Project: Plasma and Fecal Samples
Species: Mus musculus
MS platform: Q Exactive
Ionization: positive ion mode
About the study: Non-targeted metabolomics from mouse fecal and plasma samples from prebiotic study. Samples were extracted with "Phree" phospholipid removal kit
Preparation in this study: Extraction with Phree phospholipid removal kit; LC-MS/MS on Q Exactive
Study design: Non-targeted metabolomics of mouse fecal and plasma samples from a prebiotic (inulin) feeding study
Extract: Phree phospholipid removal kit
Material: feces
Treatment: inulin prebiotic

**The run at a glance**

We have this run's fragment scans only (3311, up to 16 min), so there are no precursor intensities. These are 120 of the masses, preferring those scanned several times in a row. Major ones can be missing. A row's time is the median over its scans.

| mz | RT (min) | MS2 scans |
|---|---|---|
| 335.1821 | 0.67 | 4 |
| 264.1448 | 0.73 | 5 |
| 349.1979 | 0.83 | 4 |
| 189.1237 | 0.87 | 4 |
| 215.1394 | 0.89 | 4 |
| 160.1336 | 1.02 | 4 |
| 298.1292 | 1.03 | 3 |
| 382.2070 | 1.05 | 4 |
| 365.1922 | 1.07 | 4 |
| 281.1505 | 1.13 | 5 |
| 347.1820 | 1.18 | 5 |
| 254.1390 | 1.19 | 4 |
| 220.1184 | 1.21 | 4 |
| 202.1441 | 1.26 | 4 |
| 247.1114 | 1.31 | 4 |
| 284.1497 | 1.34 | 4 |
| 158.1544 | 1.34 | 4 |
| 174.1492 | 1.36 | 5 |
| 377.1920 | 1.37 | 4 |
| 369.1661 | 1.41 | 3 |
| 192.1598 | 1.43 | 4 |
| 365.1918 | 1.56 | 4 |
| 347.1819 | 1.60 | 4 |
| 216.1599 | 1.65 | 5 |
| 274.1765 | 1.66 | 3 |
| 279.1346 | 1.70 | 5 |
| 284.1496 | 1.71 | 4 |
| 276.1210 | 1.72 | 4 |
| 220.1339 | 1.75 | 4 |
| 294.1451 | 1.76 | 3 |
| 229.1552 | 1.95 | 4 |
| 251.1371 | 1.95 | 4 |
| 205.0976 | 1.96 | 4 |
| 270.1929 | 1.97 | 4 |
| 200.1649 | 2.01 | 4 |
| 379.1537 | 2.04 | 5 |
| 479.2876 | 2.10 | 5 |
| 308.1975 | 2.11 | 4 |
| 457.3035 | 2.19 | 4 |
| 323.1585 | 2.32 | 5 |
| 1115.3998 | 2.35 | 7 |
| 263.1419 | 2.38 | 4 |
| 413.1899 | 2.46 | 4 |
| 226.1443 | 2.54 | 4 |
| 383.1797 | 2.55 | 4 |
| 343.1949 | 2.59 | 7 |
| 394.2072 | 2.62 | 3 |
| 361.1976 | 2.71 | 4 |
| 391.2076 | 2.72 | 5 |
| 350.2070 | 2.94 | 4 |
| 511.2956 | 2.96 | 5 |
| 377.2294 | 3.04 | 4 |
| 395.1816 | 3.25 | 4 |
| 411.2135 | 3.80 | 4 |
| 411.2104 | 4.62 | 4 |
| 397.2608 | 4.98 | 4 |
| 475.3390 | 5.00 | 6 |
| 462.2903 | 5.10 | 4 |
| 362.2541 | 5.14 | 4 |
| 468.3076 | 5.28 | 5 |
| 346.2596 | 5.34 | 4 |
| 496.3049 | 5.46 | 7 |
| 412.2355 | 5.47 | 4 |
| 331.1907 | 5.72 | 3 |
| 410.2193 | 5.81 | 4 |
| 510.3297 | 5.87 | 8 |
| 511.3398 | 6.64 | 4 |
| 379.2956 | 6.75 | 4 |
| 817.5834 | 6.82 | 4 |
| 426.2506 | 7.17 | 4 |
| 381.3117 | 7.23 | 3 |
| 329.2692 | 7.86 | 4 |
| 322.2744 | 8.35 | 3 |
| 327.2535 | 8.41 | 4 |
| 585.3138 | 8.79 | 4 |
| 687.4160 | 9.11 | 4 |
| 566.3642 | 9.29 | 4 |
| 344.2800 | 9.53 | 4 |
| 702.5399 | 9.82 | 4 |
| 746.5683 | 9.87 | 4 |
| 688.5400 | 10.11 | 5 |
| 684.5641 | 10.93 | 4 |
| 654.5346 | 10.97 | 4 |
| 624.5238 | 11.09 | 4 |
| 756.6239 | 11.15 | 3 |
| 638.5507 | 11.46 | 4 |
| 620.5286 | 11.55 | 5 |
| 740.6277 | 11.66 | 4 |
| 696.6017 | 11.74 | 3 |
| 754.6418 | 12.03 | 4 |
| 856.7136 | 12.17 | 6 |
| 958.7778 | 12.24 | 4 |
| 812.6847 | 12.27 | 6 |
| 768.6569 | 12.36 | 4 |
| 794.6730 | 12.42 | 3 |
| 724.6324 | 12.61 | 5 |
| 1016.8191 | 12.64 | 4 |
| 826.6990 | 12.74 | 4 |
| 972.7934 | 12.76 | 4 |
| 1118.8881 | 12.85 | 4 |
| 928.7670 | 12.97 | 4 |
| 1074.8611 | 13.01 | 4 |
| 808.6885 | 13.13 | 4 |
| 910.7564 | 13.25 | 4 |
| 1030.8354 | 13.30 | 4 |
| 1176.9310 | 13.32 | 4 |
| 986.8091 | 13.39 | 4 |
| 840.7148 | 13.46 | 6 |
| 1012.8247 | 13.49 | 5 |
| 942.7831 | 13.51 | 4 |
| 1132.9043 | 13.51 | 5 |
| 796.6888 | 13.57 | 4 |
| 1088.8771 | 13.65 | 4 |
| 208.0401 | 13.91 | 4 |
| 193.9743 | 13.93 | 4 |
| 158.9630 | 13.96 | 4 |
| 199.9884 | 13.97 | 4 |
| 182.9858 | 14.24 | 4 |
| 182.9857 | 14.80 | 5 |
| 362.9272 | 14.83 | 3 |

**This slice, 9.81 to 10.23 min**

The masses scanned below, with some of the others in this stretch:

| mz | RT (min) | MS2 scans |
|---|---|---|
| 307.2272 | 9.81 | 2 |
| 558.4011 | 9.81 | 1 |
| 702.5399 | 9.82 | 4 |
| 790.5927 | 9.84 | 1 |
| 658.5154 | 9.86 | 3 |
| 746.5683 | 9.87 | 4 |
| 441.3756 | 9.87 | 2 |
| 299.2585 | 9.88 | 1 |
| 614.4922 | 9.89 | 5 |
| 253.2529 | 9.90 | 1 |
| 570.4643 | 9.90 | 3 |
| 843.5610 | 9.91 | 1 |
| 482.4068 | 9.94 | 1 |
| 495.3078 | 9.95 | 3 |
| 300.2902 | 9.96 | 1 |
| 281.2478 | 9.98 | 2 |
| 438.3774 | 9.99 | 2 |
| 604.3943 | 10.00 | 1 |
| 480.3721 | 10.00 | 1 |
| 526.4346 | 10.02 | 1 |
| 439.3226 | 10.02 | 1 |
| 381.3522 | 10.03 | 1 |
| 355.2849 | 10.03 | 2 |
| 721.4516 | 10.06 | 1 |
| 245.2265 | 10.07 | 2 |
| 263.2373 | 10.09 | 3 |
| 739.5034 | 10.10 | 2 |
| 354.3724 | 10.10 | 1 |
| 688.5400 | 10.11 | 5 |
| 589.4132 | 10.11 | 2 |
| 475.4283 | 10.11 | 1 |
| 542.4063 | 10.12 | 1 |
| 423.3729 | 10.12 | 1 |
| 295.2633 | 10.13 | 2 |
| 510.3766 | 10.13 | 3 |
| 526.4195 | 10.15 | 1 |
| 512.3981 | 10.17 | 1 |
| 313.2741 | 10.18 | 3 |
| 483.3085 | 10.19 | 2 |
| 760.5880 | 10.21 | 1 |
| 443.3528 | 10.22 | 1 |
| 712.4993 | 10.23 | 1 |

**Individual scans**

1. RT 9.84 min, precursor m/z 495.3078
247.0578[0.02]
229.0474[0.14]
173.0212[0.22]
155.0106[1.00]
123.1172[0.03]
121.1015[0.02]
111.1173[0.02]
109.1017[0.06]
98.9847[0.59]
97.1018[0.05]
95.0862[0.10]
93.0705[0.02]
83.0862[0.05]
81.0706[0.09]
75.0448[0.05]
C24H48O8P+; most likely C24H47O8P as [M+H]+. No structure assigned. (p = 0.99). Likely class: Glycerophospholipids.
Assigned peaks: m/z 75.0448 C3H7O2+; m/z 81.0706 C6H9+; m/z 83.0862 C6H11+; m/z 95.0862 C7H11+; m/z 97.1018 C7H13+; m/z 98.9847 H4O4P+; m/z 109.1017 C8H13+; m/z 155.0106 C3H8O5P+; m/z 173.0212 C3H10O6P+; m/z 229.0474 C6H14O7P+

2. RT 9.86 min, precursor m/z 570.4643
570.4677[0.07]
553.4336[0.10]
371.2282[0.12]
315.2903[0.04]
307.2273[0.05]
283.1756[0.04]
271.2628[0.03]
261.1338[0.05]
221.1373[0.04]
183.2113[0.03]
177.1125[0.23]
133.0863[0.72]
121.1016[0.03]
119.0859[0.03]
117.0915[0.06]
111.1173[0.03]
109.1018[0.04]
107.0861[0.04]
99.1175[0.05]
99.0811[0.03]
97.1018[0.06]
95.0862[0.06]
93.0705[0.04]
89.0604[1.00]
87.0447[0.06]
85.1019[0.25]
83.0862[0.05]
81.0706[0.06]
Fragments with one fitting formula: 133.0863 C6H13O3+, 117.0915 C6H13O2+, 97.1018 C7H13+, 95.0862 C7H11+, 89.0604 C4H9O2+, 87.0447 C4H7O2+, 85.1019 C6H13+, 81.0706 C6H9+.

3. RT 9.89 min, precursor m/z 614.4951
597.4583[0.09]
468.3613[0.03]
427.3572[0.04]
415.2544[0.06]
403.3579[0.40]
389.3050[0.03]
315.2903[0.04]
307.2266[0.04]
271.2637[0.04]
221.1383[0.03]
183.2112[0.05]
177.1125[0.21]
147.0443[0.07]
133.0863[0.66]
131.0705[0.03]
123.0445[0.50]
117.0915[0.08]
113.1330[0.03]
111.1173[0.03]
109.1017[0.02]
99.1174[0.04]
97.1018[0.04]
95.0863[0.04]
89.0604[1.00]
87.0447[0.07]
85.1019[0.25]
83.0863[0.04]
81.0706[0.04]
Fragments with one fitting formula: 133.0863 C6H13O3+, 123.0445 C7H7O2+, 117.0915 C6H13O2+, 89.0604 C4H9O2+, 87.0447 C4H7O2+, 85.1019 C6H13+.

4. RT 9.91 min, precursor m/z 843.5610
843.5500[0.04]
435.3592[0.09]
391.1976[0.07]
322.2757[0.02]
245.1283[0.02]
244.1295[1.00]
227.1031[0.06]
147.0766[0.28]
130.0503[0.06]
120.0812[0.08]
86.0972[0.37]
Tentative composition C45H75N6O9+. (p = 0.79). Likely class: Polypeptides.
Assigned peaks: m/z 86.0972 C5H12N+; m/z 120.0812 C8H10N+; m/z 130.0503 C5H8NO3+; m/z 147.0766 C5H11N2O3+; m/z 227.1031 C10H15N2O4+; m/z 244.1295 C10H18N3O4+; m/z 435.3592 C26H47N2O3+

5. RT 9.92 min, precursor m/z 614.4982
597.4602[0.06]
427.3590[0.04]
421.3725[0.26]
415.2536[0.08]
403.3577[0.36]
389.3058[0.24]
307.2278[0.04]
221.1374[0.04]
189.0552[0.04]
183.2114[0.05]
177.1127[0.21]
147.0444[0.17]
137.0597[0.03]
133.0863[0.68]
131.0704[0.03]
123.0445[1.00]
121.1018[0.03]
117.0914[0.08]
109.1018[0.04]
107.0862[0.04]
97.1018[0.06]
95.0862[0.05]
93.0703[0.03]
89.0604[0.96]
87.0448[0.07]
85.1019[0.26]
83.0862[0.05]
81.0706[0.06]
Fragments with one fitting formula: 133.0863 C6H13O3+, 123.0445 C7H7O2+, 117.0914 C6H13O2+, 97.1018 C7H13+, 95.0862 C7H11+, 89.0604 C4H9O2+, 87.0448 C4H7O2+, 85.1019 C6H13+, 81.0706 C6H9+.

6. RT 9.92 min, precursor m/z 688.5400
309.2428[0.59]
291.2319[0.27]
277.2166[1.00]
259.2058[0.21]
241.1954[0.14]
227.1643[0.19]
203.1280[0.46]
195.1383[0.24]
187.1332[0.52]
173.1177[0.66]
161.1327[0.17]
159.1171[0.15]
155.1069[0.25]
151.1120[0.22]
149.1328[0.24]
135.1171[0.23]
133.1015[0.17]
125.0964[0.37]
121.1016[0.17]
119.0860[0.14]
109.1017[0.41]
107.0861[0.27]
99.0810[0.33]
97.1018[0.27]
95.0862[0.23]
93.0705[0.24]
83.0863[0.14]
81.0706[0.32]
Fragments with one fitting formula: 161.1327 C12H17+, 159.1171 C12H15+, 149.1328 C11H17+, 135.1171 C10H15+, 133.1015 C10H13+, 125.0964 C8H13O+, 121.1016 C9H13+, 119.0860 C9H11+, 109.1017 C8H13+, 107.0861 C8H11+, 99.0810 C6H11O+, 97.1018 C7H13+, 95.0862 C7H11+, 93.0705 C7H9+, 83.0863 C6H11+, 81.0706 C6H9+. Candidate ion formulas, none certain: C38H74NO9+, score 0.18.

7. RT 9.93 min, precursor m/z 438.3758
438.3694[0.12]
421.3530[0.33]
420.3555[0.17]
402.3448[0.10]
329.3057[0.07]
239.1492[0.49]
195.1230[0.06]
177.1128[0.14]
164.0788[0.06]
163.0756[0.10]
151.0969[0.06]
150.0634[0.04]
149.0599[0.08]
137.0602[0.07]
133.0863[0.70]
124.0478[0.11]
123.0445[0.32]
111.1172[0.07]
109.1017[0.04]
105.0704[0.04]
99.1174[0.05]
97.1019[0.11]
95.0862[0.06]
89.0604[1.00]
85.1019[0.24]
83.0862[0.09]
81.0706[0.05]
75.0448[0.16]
Fragments with one fitting formula: 133.0863 C6H13O3+, 123.0445 C7H7O2+, 111.1172 C8H15+, 97.1019 C7H13+, 95.0862 C7H11+, 89.0604 C4H9O2+, 85.1019 C6H13+, 83.0862 C6H11+, 81.0706 C6H9+, 75.0448 C3H7O2+.

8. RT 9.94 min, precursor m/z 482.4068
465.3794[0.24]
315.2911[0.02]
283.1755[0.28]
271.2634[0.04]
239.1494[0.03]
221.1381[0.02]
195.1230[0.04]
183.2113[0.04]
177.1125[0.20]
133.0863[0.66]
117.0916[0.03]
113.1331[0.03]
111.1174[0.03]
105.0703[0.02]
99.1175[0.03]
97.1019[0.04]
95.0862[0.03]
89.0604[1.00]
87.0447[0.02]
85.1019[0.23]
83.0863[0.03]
C25H56NO7+; most likely C25H52O7 as [M+NH4]+. No structure assigned. (p = 0.99). Likely class: Organooxygen compounds.
Assigned peaks: m/z 85.1019 C6H13+; m/z 283.1755 C12H27O7+ (C13H29N lost); m/z 465.3794 C25H53O7+ (NH3 lost)

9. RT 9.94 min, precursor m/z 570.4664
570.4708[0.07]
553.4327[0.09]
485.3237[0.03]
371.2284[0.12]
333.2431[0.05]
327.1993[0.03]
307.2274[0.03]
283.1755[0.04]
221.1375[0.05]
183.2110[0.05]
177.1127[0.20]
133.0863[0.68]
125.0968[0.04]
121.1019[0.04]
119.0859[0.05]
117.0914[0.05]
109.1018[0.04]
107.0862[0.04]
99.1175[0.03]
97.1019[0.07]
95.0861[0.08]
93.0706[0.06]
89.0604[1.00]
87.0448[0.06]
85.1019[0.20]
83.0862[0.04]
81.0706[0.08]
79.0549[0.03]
Fragments with one fitting formula: 133.0863 C6H13O3+, 117.0914 C6H13O2+, 97.1019 C7H13+, 95.0861 C7H11+, 93.0706 C7H9+, 89.0604 C4H9O2+, 87.0448 C4H7O2+, 85.1019 C6H13+, 81.0706 C6H9+.

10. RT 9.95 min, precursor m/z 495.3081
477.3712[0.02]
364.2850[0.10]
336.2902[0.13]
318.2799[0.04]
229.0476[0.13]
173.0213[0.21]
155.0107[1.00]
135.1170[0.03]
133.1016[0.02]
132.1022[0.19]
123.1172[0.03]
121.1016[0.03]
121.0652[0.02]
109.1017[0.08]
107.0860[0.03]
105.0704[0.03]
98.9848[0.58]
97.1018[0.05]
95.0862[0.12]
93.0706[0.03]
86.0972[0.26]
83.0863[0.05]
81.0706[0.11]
Fragments with one fitting formula: 132.1022 C6H14NO2+, 109.1017 C8H13+, 97.1018 C7H13+, 95.0862 C7H11+, 86.0972 C5H12N+, 83.0863 C6H11+, 81.0706 C6H9+.

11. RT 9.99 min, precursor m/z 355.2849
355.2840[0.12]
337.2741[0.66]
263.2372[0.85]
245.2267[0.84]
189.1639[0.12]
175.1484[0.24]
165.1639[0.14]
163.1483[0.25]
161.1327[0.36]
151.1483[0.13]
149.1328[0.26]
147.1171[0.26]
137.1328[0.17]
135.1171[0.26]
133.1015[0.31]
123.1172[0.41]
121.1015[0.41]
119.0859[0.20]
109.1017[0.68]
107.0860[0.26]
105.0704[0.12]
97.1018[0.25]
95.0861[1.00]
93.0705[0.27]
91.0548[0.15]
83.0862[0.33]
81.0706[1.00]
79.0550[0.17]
C21H39O4+; most likely C21H38O4 as [M+H]+. No structure assigned. (p = 0.96).
Assigned peaks: m/z 79.0550 C6H7+; m/z 81.0706 C6H9+; m/z 83.0862 C6H11+; m/z 91.0548 C7H7+; m/z 93.0705 C7H9+; m/z 95.0861 C7H11+; m/z 97.1018 C7H13+; m/z 105.0704 C8H9+; m/z 107.0860 C8H11+; m/z 109.1017 C8H13+; m/z 119.0859 C9H11+; m/z 121.1015 C9H13+; m/z 123.1172 C9H15+; m/z 133.1015 C10H13+; m/z 135.1171 C10H15+; m/z 137.1328 C10H17+; m/z 147.1171 C11H15+; m/z 149.1328 C11H17+; m/z 151.1483 C11H19+; m/z 161.1327 C12H17+; m/z 163.1483 C12H19+ (C9H20O4 lost); m/z 165.1639 C12H21+ (C9H18O4 lost); m/z 175.1484 C13H19+; m/z 189.1639 C14H21+; m/z 245.2267 C18H29+; m/z 263.2372 C18H31O+ (C3H8O3 lost); m/z 337.2741 C21H37O3+ (H2O lost); m/z 355.2840 precursor

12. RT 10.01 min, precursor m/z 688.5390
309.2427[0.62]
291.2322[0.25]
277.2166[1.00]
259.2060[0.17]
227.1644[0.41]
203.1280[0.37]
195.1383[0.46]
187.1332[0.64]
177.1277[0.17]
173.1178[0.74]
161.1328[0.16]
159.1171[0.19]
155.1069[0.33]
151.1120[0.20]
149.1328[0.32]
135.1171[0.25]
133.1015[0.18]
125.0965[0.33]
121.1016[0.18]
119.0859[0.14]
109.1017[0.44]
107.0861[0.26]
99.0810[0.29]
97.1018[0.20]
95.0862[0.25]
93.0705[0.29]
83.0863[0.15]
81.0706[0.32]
Fragments with one fitting formula: 161.1328 C12H17+, 159.1171 C12H15+, 149.1328 C11H17+, 135.1171 C10H15+, 133.1015 C10H13+, 125.0965 C8H13O+, 121.1016 C9H13+, 119.0859 C9H11+, 109.1017 C8H13+, 107.0861 C8H11+, 99.0810 C6H11O+, 97.1018 C7H13+, 95.0862 C7H11+, 93.0705 C7H9+, 83.0863 C6H11+, 81.0706 C6H9+. Candidate ion formulas, none certain: C38H74NO9+, score 0.25.

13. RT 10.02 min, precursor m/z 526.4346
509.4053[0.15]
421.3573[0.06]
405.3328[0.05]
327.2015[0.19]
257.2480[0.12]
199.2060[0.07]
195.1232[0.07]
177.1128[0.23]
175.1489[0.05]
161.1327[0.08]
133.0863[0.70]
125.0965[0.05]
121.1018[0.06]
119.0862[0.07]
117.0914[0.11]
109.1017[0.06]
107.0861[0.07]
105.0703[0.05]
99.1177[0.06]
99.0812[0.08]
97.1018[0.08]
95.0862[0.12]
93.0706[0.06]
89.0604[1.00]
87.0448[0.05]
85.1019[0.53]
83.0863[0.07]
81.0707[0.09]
Fragments with one fitting formula: 161.1327 C12H17+, 133.0863 C6H13O3+, 125.0965 C8H13O+, 121.1018 C9H13+, 119.0862 C9H11+, 117.0914 C6H13O2+, 109.1017 C8H13+, 107.0861 C8H11+, 99.1177 C7H15+, 99.0812 C6H11O+, 97.1018 C7H13+, 95.0862 C7H11+, 93.0706 C7H9+, 89.0604 C4H9O2+, 87.0448 C4H7O2+, 85.1019 C6H13+, 83.0863 C6H11+, 81.0707 C6H9+.

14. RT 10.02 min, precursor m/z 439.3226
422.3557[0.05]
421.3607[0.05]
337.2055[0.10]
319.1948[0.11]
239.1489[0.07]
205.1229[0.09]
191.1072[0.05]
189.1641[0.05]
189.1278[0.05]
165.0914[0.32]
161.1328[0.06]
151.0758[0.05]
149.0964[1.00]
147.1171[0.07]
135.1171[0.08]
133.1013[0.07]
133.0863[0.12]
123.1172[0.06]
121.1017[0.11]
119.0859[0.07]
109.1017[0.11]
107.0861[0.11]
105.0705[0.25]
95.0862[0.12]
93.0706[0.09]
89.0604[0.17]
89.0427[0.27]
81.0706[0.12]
Composition C29H43O3+; not identified further. (p = 0.98). Likely class: Prenol lipids.
Assigned peaks: m/z 81.0706 C6H9+; m/z 93.0706 C7H9+; m/z 95.0862 C7H11+; m/z 105.0705 C8H9+; m/z 107.0861 C8H11+; m/z 109.1017 C8H13+; m/z 119.0859 C9H11+; m/z 121.1017 C9H13+; m/z 123.1172 C9H15+; m/z 133.1013 C10H13+; m/z 135.1171 C10H15+; m/z 147.1171 C11H15+; m/z 149.0964 C10H13O+; m/z 151.0758 C9H11O2+; m/z 161.1328 C12H17+; m/z 165.0914 C10H13O2+; m/z 189.1278 C13H17O+; m/z 189.1641 C14H21+; m/z 191.1072 C12H15O2+; m/z 205.1229 C13H17O2+

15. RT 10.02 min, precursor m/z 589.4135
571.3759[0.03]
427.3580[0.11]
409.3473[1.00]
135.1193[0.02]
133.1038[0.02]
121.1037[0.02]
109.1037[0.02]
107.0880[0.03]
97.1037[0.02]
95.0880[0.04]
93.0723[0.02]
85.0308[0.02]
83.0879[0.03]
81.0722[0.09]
C35H57O7+; most likely C35H56O7 as [M+H]+. No structure assigned. A better scan would help confirm this. (p = 0.82).
Candidates for C35H56O7 [M+H]+, with the chance of each: CCC(C=CC(C)C1CCC2C3C(=O)C=C4CC(OC5OC(CO)C(O)C(O)C5O)CCC4(C)C3CCC12C)C(C)C 0.32; COC12CC=C3C(=CCC4(C)C3CCC4C(C)C=CC(C)C(C)C)C1(C)CCC(OC1OC(CO)C(O)C(O)C1O)C2 0.04; something else 0.64
Assigned peaks: m/z 409.3473 C29H45O+ (C6H12O6 lost); m/z 427.3580 C29H47O2+ (C6H10O5 lost)

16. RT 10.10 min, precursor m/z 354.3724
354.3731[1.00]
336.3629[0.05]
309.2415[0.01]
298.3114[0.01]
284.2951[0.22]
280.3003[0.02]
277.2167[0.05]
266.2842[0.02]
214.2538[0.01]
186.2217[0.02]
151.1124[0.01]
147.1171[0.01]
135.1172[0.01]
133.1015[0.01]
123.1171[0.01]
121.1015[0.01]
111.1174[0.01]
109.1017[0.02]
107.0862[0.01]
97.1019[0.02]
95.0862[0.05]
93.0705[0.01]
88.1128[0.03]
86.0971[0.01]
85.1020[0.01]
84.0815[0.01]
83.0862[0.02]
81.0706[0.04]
Tentative composition C23H48NO+. (p = 0.57).
Assigned peaks: m/z 81.0706 C6H9+; m/z 83.0862 C6H11+; m/z 84.0815 C5H10N+; m/z 86.0971 C5H12N+; m/z 88.1128 C5H14N+; m/z 95.0862 C7H11+; m/z 97.1019 C7H13+; m/z 109.1017 C8H13+; m/z 121.1015 C9H13+; m/z 123.1171 C9H15+; m/z 186.2217 C12H28N+ (C11H20O lost); m/z 266.2842 C18H36N+ (C5H12O lost); m/z 280.3003 C19H38N+ (C4H10O lost); m/z 284.2951 C18H38NO+ (C5H10 lost); m/z 336.3629 C23H46N+ (H2O lost); m/z 354.3731 precursor

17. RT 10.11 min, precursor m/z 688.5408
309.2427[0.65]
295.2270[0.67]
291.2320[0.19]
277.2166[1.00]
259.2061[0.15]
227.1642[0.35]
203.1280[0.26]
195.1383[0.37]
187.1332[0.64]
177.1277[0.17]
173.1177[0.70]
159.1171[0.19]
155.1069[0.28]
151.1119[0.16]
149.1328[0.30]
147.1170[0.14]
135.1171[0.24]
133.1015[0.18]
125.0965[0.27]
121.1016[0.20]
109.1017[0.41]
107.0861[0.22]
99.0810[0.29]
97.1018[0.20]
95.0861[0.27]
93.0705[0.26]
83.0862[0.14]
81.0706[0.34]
Fragments with one fitting formula: 159.1171 C12H15+, 149.1328 C11H17+, 147.1170 C11H15+, 135.1171 C10H15+, 133.1015 C10H13+, 125.0965 C8H13O+, 121.1016 C9H13+, 109.1017 C8H13+, 107.0861 C8H11+, 99.0810 C6H11O+, 97.1018 C7H13+, 95.0861 C7H11+, 93.0705 C7H9+, 83.0862 C6H11+, 81.0706 C6H9+.

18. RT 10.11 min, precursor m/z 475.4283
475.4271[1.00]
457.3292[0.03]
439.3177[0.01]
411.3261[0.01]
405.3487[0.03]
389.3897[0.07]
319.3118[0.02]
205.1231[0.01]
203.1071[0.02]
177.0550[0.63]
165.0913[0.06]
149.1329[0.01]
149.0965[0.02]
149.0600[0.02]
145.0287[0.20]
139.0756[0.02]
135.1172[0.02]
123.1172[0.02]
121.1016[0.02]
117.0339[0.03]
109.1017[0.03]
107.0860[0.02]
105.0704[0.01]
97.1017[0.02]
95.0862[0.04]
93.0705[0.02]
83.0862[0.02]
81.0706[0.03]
Fragments with one fitting formula: 95.0862 C7H11+, 81.0706 C6H9+.

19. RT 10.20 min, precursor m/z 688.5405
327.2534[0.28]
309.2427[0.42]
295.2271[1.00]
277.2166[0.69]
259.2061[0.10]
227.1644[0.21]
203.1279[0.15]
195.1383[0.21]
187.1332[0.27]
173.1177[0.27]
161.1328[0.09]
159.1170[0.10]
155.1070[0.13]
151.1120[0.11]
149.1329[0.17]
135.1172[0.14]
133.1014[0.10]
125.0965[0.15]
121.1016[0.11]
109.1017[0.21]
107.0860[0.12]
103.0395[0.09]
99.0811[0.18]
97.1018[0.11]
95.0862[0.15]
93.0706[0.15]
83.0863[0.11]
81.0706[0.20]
Fragments with one fitting formula: 161.1328 C12H17+, 159.1170 C12H15+, 149.1329 C11H17+, 135.1172 C10H15+, 133.1014 C10H13+, 125.0965 C8H13O+, 121.1016 C9H13+, 109.1017 C8H13+, 107.0860 C8H11+, 103.0395 C4H7O3+, 99.0811 C6H11O+, 97.1018 C7H13+, 95.0862 C7H11+, 93.0706 C7H9+, 83.0863 C6H11+, 81.0706 C6H9+.

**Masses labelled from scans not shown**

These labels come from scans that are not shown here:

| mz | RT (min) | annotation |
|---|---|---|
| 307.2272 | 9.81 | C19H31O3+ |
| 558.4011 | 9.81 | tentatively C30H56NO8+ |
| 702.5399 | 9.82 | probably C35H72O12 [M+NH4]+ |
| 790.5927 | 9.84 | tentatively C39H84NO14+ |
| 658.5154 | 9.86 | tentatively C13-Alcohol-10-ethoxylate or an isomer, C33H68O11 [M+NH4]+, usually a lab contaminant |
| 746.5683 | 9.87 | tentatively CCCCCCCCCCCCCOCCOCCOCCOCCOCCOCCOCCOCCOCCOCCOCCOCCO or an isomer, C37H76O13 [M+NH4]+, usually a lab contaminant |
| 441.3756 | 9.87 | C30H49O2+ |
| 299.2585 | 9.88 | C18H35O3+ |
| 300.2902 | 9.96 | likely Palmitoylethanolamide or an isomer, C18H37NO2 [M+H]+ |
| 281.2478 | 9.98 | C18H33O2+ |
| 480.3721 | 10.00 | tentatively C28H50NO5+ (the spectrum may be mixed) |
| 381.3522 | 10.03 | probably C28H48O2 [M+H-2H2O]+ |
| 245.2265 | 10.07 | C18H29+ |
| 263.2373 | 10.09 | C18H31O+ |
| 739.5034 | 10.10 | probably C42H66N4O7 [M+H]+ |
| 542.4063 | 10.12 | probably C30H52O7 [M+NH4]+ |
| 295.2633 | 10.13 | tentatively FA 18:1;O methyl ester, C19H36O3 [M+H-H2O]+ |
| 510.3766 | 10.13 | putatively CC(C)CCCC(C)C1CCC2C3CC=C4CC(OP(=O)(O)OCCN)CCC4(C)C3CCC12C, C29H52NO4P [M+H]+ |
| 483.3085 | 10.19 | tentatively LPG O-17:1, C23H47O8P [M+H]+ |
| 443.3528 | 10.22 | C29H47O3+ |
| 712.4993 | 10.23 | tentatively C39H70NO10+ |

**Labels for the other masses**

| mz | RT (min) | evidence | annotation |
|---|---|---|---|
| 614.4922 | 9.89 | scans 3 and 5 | unassigned |
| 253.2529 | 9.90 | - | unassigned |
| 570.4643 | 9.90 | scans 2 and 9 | unassigned |
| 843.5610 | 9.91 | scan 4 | tentatively C45H75N6O9+ |
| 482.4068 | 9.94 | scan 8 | probably C25H52O7 [M+NH4]+ |
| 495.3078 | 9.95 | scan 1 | probably C24H47O8P [M+H]+ |
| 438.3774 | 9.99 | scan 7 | unassigned |
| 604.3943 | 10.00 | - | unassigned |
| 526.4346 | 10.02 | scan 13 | unassigned |
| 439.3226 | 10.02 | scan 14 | C29H43O3+ |
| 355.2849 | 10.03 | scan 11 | probably C21H38O4 [M+H]+ |
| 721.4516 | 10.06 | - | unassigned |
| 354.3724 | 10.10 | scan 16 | tentatively C23H48NO+ |
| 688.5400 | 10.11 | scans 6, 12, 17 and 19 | unassigned |
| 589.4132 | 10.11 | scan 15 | probably C35H56O7 [M+H]+ |
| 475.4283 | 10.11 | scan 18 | unassigned |
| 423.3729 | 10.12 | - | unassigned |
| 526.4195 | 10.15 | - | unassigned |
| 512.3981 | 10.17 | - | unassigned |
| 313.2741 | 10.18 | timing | probably [M+H]+ of the molecule that gives 295.2633 (tentatively FA 18:1;O methyl ester) |
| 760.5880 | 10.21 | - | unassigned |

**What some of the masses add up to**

- At 10.13 min, 2 masses probably come from one molecule, tentatively FA 18:1;O methyl ester (C19H36O3): 295.2633 [M+H-H2O]+ and 313.2741 [M+H]+.